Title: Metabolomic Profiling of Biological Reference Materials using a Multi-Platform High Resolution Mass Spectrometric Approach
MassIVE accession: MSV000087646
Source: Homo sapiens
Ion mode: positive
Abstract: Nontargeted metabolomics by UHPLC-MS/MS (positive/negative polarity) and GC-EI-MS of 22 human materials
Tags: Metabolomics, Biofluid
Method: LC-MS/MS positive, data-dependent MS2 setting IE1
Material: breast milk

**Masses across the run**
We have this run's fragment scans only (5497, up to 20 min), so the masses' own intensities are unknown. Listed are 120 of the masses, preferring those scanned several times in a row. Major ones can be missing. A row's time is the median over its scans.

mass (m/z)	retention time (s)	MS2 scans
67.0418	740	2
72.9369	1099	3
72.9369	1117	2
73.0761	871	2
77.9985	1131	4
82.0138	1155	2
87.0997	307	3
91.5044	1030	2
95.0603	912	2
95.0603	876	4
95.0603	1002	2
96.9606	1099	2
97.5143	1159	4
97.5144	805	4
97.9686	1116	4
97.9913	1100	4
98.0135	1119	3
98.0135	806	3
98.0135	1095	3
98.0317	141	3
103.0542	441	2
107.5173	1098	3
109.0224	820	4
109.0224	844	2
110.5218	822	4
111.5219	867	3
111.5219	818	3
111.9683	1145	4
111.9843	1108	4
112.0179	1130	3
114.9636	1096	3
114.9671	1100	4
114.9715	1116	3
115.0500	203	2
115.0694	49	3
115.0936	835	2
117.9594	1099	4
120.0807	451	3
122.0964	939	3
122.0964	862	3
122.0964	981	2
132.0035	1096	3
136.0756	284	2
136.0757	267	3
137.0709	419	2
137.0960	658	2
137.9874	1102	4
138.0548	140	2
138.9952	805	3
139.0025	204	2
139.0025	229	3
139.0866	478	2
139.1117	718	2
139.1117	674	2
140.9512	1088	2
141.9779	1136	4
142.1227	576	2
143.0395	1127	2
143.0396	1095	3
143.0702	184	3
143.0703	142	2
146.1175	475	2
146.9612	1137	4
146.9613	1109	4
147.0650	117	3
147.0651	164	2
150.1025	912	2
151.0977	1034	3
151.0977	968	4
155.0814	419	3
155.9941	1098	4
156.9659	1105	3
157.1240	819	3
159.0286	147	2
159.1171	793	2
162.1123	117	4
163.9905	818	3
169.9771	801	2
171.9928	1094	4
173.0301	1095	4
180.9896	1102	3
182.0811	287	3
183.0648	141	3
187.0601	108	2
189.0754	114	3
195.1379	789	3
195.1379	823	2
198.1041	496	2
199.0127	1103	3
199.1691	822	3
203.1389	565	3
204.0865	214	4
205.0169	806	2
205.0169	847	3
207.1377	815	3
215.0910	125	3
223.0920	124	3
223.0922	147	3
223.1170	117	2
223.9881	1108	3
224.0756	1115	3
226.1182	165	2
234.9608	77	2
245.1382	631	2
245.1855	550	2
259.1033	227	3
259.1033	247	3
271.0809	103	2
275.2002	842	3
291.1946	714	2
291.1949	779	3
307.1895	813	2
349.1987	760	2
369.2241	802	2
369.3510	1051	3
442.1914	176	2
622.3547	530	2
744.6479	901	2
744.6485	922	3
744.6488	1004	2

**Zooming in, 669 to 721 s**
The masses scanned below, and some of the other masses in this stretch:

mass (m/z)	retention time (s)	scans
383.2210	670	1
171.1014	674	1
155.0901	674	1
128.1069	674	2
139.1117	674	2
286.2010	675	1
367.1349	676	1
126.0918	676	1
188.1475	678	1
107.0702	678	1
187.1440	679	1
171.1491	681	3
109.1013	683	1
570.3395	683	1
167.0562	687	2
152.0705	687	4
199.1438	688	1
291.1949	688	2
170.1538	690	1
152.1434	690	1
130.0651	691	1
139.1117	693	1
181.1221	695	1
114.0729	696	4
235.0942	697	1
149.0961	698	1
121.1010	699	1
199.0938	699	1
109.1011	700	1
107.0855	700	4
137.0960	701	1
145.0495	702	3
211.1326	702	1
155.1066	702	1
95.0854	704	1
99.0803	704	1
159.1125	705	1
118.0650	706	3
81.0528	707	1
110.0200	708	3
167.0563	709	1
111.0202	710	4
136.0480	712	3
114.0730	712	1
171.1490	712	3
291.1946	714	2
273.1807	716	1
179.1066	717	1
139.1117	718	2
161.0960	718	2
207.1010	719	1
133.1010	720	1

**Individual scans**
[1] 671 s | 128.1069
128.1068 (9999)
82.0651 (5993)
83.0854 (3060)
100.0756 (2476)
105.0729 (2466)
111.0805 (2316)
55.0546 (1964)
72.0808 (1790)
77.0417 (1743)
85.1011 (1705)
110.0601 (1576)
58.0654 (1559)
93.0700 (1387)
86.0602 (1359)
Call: Likely formula C7H13NO ([M+H]+, ion C7H14NO+). Estimated probability 0.91. Class: Carboxylic acids and derivatives.
Peak formulas, by exact mass: m/z 55.0546 C4H7+; m/z 58.0654 C3H8N+; m/z 72.0808 C4H10N+; m/z 82.0651 C5H8N+; m/z 83.0854 C6H11+; m/z 85.1011 C6H13+; m/z 86.0602 C4H8NO+; m/z 93.0700 C7H9+; m/z 100.0756 C5H10NO+; m/z 111.0805 C7H11O+; m/z 128.1068 C7H14NO+ precursor

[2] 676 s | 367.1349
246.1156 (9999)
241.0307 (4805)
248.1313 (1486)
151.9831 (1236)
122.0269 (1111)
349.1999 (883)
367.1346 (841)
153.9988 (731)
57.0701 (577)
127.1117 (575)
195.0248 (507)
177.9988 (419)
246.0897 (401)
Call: Tentatively CCCCCCCC(=O)NC(CSSCC(N)C(=O)O)C(=O)O (C14H26N2O5S2, [M+H]+). Estimated probability 0.54. Class: Carboxylic acids and derivatives.
Peak formulas, by exact mass: m/z 57.0701 C4H9+; m/z 122.0269 C3H8NO2S+; m/z 127.1117 C8H15O+; m/z 151.9831 C3H6NO2S2+; m/z 153.9988 C3H8NO2S2+; m/z 177.9988 C5H8NO2S2+; m/z 195.0248 C5H11N2O2S2+; m/z 241.0307 C6H13N2O4S2+; m/z 246.1156 C11H20NO3S+; m/z 248.1313 C11H22NO3S+; m/z 367.1346 C14H27N2O5S2+ precursor
Possible structures for C14H26N2O5S2 [M+H]+ (probability): CCCCCCCC(=O)NC(CSSCC(N)C(=O)O)C(=O)O: 0.54; CCCCCCCC(=O)OC(=O)C(N)CSSCC(N)C(=O)O: 0.09; other: 0.37

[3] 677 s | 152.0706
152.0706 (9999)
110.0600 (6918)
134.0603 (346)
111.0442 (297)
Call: Ion formula C8H10NO2+; adduct and structure open. Estimated probability 1.00.
Peak formulas, by exact mass: m/z 110.0600 C6H8NO+; m/z 111.0442 C6H7O2+; m/z 134.0603 C8H8NO+; m/z 152.0706 C8H10NO2+ precursor

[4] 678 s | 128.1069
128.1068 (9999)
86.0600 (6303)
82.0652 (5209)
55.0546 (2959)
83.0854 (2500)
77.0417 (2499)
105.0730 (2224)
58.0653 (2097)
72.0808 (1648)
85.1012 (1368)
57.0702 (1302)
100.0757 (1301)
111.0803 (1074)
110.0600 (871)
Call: Ion formula C7H14NO+; adduct and structure open. Estimated probability 0.99.
Peak formulas, by exact mass: m/z 55.0546 C4H7+; m/z 57.0702 C4H9+; m/z 58.0653 C3H8N+; m/z 72.0808 C4H10N+; m/z 82.0652 C5H8N+; m/z 83.0854 C6H11+; m/z 85.1012 C6H13+; m/z 86.0600 C4H8NO+; m/z 100.0757 C5H10NO+; m/z 111.0803 C7H11O+; m/z 128.1068 C7H14NO+ precursor
Possible structures for C7H13NO [M+H]+ (probability): Hexyl isocyanate, CCCCCCN=C=O: 0.16; hept-3-enamide, CCCC=CCC(N)=O: 0.03; 3-methyl-4-propylazetidin-2-one, CCCC1NC(=O)C1C: 0.03; other: 0.78

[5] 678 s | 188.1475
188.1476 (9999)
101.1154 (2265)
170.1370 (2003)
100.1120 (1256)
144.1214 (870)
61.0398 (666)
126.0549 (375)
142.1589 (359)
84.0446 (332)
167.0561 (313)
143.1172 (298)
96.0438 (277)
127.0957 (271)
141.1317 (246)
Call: Ion formula C9H19N2O2+; adduct and structure open. What was isolated is the M+1 isotope of that ion.

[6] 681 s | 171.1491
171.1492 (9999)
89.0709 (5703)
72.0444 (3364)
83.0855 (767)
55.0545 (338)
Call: Likely formula C9H18N2O ([M+H]+, ion C9H19N2O+). Estimated probability 0.91.
Peak formulas, by exact mass: m/z 55.0545 C4H7+; m/z 72.0444 C3H6NO+; m/z 83.0855 C6H11+; m/z 89.0709 C3H9N2O+; m/z 171.1492 C9H19N2O+ precursor
Possible structures for C9H18N2O [M+H]+ (probability): 3-Cyclohexyl-1,1-dimethylurea, CN(C)C(=O)NC1CCCCC1: 0.28; other: 0.72

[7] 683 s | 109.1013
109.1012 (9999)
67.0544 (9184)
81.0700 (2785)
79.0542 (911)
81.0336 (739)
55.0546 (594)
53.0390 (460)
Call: Ion formula C8H13+; adduct and structure open. Estimated probability 1.00.
Peak formulas, by exact mass: m/z 53.0390 C4H5+; m/z 55.0546 C4H7+; m/z 67.0544 C5H7+; m/z 79.0542 C6H7+; m/z 81.0700 C6H9+; m/z 109.1012 C8H13+ precursor

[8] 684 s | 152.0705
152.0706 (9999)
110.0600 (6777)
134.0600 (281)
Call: Ion formula C8H10NO2+; adduct and structure open. Estimated probability 1.00.
Peak formulas, by exact mass: m/z 110.0600 C6H8NO+; m/z 134.0600 C8H8NO+; m/z 152.0706 C8H10NO2+ precursor

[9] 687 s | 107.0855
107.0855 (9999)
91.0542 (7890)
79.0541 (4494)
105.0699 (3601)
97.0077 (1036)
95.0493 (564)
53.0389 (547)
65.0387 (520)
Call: Ion formula C8H11+; adduct and structure open. Estimated probability 1.00.
Peak formulas, by exact mass: m/z 53.0389 C4H5+; m/z 65.0387 C5H5+; m/z 79.0541 C6H7+; m/z 91.0542 C7H7+; m/z 107.0855 C8H11+ precursor

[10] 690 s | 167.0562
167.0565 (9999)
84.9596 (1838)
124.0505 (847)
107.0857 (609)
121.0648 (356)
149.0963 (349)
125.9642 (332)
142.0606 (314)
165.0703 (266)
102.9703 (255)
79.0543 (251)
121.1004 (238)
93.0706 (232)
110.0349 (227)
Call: Likely formula C6H6N4O2 ([M+H]+, ion C6H7N4O2+).

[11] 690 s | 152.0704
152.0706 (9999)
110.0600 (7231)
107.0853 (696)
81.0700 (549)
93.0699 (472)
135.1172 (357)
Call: Ion formula C8H10NO2+; adduct and structure open. Estimated probability 1.00.
Peak formulas, by exact mass: m/z 81.0700 C6H9+; m/z 93.0699 C7H9+; m/z 110.0600 C6H8NO+; m/z 152.0706 C8H10NO2+ precursor

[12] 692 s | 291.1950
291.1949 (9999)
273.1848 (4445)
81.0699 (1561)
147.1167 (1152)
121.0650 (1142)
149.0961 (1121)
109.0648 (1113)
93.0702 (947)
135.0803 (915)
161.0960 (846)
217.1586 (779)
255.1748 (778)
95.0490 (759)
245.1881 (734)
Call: Ion formula C18H27O3+; adduct and structure open. Estimated probability 1.00.
Peak formulas, by exact mass: m/z 81.0699 C6H9+; m/z 93.0702 C7H9+; m/z 95.0490 C6H7O+; m/z 109.0648 C7H9O+; m/z 121.0650 C8H9O+; m/z 135.0803 C9H11O+; m/z 147.1167 C11H15+; m/z 149.0961 C10H13O+; m/z 161.0960 C11H13O+; m/z 217.1586 C15H21O+; m/z 255.1748 C18H23O+; m/z 273.1848 C18H25O2+; m/z 291.1949 C18H27O3+ precursor

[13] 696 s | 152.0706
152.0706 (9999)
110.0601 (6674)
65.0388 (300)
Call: Likely formula C8H9NO2 ([M+H]+, ion C8H10NO2+). Estimated probability 0.91.
Peak formulas, by exact mass: m/z 65.0388 C5H5+; m/z 110.0601 C6H8NO+; m/z 152.0706 C8H10NO2+ precursor
Possible structures for C8H9NO2 [M+H]+ (probability): Acetaminophen, CC(=O)Nc1ccc(O)cc1: 0.41; 3-Acetamidophenol, CC(=O)Nc1cccc(O)c1: 0.05; N-[(E)-2-(furan-3-yl)ethenyl]acetamide, CC(=O)NC=Cc1ccoc1: 0.04; other: 0.50

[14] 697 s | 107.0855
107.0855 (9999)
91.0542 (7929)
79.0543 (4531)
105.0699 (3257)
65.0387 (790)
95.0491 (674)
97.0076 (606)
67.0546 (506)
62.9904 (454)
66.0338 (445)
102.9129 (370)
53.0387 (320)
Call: Ion formula C8H11+; adduct and structure open. Estimated probability 1.00.
Peak formulas, by exact mass: m/z 53.0387 C4H5+; m/z 65.0387 C5H5+; m/z 67.0546 C5H7+; m/z 79.0543 C6H7+; m/z 91.0542 C7H7+; m/z 107.0855 C8H11+ precursor

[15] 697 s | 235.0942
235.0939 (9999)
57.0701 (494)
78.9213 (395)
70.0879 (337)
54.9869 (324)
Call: Best ion formula, uncertain: C11H16NaO4+. A better scan would help confirm this.

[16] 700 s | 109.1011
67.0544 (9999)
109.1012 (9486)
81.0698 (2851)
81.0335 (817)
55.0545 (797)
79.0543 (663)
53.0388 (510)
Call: Ion formula C8H13+; adduct and structure open. Estimated probability 1.00.
Peak formulas, by exact mass: m/z 53.0388 C4H5+; m/z 55.0545 C4H7+; m/z 67.0544 C5H7+; m/z 79.0543 C6H7+; m/z 81.0698 C6H9+; m/z 109.1012 C8H13+ precursor

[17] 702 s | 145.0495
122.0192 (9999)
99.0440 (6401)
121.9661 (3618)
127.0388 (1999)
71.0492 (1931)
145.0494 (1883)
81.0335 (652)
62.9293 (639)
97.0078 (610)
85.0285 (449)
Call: Ion formula C6H9O4+; adduct and structure open. Some main peaks are unassigned, so the spectrum may be mixed.

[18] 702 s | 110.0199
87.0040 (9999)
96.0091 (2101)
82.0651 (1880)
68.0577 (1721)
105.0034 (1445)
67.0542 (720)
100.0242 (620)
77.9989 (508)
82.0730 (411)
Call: Likely inorganic or metal-containing ion. A better scan would help confirm this. Estimated probability 0.90.

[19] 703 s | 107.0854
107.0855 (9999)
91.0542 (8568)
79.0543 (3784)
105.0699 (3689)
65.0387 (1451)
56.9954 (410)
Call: Ion formula C8H11+; adduct and structure open. Estimated probability 1.00.
Peak formulas, by exact mass: m/z 65.0387 C5H5+; m/z 79.0543 C6H7+; m/z 91.0542 C7H7+; m/z 107.0855 C8H11+ precursor
Possible structures for C8H12O [M+H-H2O]+ (probability): 2,5-dimethylcyclohexa-2,4-dien-1-ol, CC1=CC=C(C)C(O)C1: 0.07; 1,5-dimethylcyclohexa-2,4-dien-1-ol, CC1=CC=CC(C)(O)C1: 0.06; 1,4-dimethylcyclohexa-2,4-dien-1-ol, CC1=CCC(C)(O)C=C1: 0.05; other: 0.82

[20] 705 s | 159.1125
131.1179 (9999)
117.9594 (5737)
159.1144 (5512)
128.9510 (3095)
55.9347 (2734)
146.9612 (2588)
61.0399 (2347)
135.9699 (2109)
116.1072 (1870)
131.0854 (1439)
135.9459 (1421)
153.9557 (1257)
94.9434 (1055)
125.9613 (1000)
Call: Neutral losses: CO to 131.1179, HNCO to 116.1072. By mass alone: 131.1179 C6H15N2O+, 116.1072 C6H14NO+.

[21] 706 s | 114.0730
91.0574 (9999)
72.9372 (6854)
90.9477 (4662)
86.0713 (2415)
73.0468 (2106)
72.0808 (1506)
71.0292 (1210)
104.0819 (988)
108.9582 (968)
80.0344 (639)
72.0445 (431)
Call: Unknown.

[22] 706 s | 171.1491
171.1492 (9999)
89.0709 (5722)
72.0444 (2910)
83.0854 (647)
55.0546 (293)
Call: Likely formula C9H18N2O ([M+H]+, ion C9H19N2O+). Estimated probability 0.90.
Peak formulas, by exact mass: m/z 55.0546 C4H7+; m/z 72.0444 C3H6NO+; m/z 83.0854 C6H11+; m/z 89.0709 C3H9N2O+; m/z 171.1492 C9H19N2O+ precursor
Possible structures for C9H18N2O [M+H]+ (probability): 3-Cyclohexyl-1,1-dimethylurea, CN(C)C(=O)NC1CCCCC1: 0.28; other: 0.72

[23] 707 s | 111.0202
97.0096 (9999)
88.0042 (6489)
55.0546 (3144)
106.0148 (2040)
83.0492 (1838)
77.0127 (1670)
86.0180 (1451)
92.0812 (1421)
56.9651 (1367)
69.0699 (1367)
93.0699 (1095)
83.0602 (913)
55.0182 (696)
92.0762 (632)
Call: Best ion formula, uncertain: C4H8KO+. This ion alone may not settle the call. Some main peaks are unassigned, so the spectrum may be mixed.

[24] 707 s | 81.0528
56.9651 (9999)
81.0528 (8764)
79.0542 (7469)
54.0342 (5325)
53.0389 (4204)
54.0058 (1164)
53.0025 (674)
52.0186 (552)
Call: Unknown.

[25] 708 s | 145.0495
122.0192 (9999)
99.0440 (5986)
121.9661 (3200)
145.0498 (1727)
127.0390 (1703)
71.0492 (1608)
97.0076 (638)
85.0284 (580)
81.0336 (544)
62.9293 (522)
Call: Ion formula C6H9O4+; adduct and structure open. Some main peaks are unassigned, so the spectrum may be mixed.

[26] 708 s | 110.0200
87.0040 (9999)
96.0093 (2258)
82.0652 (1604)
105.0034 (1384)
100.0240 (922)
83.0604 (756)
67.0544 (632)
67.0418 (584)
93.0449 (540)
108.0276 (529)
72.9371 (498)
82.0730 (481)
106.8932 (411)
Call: Likely inorganic or metal-containing ion. A better scan would help confirm this. Estimated probability 0.90.

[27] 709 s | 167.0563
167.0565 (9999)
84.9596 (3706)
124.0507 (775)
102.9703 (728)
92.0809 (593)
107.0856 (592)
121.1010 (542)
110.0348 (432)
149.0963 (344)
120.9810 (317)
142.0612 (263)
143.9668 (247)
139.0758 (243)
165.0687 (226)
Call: Likely formula C6H6N4O2 ([M+H]+, ion C6H7N4O2+).

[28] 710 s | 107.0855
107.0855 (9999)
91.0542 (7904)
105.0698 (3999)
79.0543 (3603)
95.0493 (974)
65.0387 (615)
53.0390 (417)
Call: Ion formula C8H11+; adduct and structure open. Estimated probability 1.00.
Peak formulas, by exact mass: m/z 53.0390 C4H5+; m/z 65.0387 C5H5+; m/z 79.0543 C6H7+; m/z 91.0542 C7H7+; m/z 107.0855 C8H11+ precursor

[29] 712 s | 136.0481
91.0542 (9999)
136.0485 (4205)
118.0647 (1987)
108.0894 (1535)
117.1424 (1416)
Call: Best ion formula, uncertain: C4H7N3NaO+.

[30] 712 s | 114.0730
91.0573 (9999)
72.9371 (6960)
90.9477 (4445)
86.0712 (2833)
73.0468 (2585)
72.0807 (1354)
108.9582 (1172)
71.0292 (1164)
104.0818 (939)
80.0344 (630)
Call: No annotation.

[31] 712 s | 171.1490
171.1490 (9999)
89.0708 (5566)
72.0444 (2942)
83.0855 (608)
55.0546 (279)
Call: Likely formula C9H18N2O ([M+H]+, ion C9H19N2O+). Estimated probability 0.90.
Peak formulas, by exact mass: m/z 55.0546 C4H7+; m/z 72.0444 C3H6NO+; m/z 83.0855 C6H11+; m/z 89.0708 C3H9N2O+; m/z 171.1490 C9H19N2O+ precursor
Possible structures for C9H18N2O [M+H]+ (probability): 3-Cyclohexyl-1,1-dimethylurea, CN(C)C(=O)NC1CCCCC1: 0.28; other: 0.72

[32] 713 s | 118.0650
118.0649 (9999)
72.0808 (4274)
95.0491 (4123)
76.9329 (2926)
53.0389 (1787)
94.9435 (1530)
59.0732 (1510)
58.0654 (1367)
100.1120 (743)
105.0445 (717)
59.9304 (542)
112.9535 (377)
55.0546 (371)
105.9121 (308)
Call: Ion formula C8H8N+; adduct and structure open.

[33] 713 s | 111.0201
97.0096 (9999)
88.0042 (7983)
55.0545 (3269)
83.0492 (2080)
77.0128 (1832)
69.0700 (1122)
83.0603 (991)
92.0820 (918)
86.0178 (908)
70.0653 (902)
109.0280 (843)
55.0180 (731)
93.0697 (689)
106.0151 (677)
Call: Best ion formula, uncertain: C4H8KO+. This ion alone may not settle the call. Some main peaks are unassigned, so the spectrum may be mixed.

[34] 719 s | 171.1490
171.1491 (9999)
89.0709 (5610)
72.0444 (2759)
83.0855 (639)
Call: Likely formula C9H18N2O ([M+H]+, ion C9H19N2O+). Estimated probability 0.91.
Peak formulas, by exact mass: m/z 72.0444 C3H6NO+; m/z 83.0855 C6H11+; m/z 89.0709 C3H9N2O+; m/z 171.1491 C9H19N2O+ precursor
Possible structures for C9H18N2O [M+H]+ (probability): 3-Cyclohexyl-1,1-dimethylurea, CN(C)C(=O)NC1CCCCC1: 0.28; other: 0.72

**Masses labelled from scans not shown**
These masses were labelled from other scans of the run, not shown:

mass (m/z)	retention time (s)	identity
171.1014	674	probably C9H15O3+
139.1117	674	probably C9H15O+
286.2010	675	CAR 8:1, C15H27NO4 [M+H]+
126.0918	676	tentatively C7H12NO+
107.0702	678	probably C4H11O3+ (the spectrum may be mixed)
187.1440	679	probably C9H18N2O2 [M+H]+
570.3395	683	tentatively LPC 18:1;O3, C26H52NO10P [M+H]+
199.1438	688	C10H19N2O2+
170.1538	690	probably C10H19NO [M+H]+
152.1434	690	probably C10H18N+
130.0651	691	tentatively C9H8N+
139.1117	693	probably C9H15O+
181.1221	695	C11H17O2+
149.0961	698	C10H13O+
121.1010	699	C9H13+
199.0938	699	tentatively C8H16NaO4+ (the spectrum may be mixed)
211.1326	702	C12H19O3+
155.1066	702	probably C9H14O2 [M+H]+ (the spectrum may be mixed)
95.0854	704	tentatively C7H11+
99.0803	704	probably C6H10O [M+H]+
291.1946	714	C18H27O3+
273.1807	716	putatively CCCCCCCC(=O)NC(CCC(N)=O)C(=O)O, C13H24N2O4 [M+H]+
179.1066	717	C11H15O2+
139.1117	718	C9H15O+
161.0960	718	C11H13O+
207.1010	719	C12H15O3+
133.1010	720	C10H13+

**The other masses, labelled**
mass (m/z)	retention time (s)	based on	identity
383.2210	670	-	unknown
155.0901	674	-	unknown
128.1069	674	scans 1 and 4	probably C7H13NO [M+H]+
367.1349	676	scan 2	tentatively CCCCCCCC(=O)NC(CSSCC(N)C(=O)O)C(=O)O, C14H26N2O5S2 [M+H]+
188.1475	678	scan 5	perhaps an isotope peak of C9H19N2O2+
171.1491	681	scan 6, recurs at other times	probably C9H18N2O [M+H]+ (perhaps background, or a peak's tail)
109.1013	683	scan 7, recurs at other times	C8H13+ (perhaps background, or a peak's tail)
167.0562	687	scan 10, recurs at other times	probably C6H6N4O2 [M+H]+ (perhaps background, or a peak's tail)
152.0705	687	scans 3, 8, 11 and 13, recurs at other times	probably C8H9NO2 [M+H]+ (perhaps background, or a peak's tail)
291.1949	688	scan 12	C18H27O3+
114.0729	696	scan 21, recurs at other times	unknown (perhaps background, or a peak's tail)
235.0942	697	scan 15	tentatively C11H16NaO4+
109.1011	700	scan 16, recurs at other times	C8H13+ (perhaps background, or a peak's tail)
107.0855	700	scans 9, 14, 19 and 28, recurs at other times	C8H11+ (perhaps background, or a peak's tail)
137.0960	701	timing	probably [M+H-H2O]+ of the molecule that gives 155.1066 (C9H14O2)
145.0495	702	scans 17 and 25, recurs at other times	probably C6H9O4+ (the spectrum may be mixed) (perhaps background, or a peak's tail)
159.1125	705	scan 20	unknown
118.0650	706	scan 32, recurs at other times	probably C8H8N+ (perhaps background, or a peak's tail)
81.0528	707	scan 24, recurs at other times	unknown (perhaps background, or a peak's tail)
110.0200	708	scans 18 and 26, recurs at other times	probably an inorganic or metal-containing ion (perhaps background, or a peak's tail)
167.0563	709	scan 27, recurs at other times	probably C6H6N4O2 [M+H]+ (perhaps background, or a peak's tail)
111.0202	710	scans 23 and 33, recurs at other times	tentatively C4H8KO+ (the spectrum may be mixed) (perhaps background, or a peak's tail)
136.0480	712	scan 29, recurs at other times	tentatively C4H7N3NaO+ (perhaps background, or a peak's tail)
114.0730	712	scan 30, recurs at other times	unknown (perhaps background, or a peak's tail)
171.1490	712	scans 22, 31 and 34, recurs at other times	probably C9H18N2O [M+H]+ (perhaps background, or a peak's tail)

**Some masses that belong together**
- At 702 s, 2 masses probably come from one molecule, C9H14O2: 155.1066 [M+H]+ and 137.0960 [M+H-H2O]+.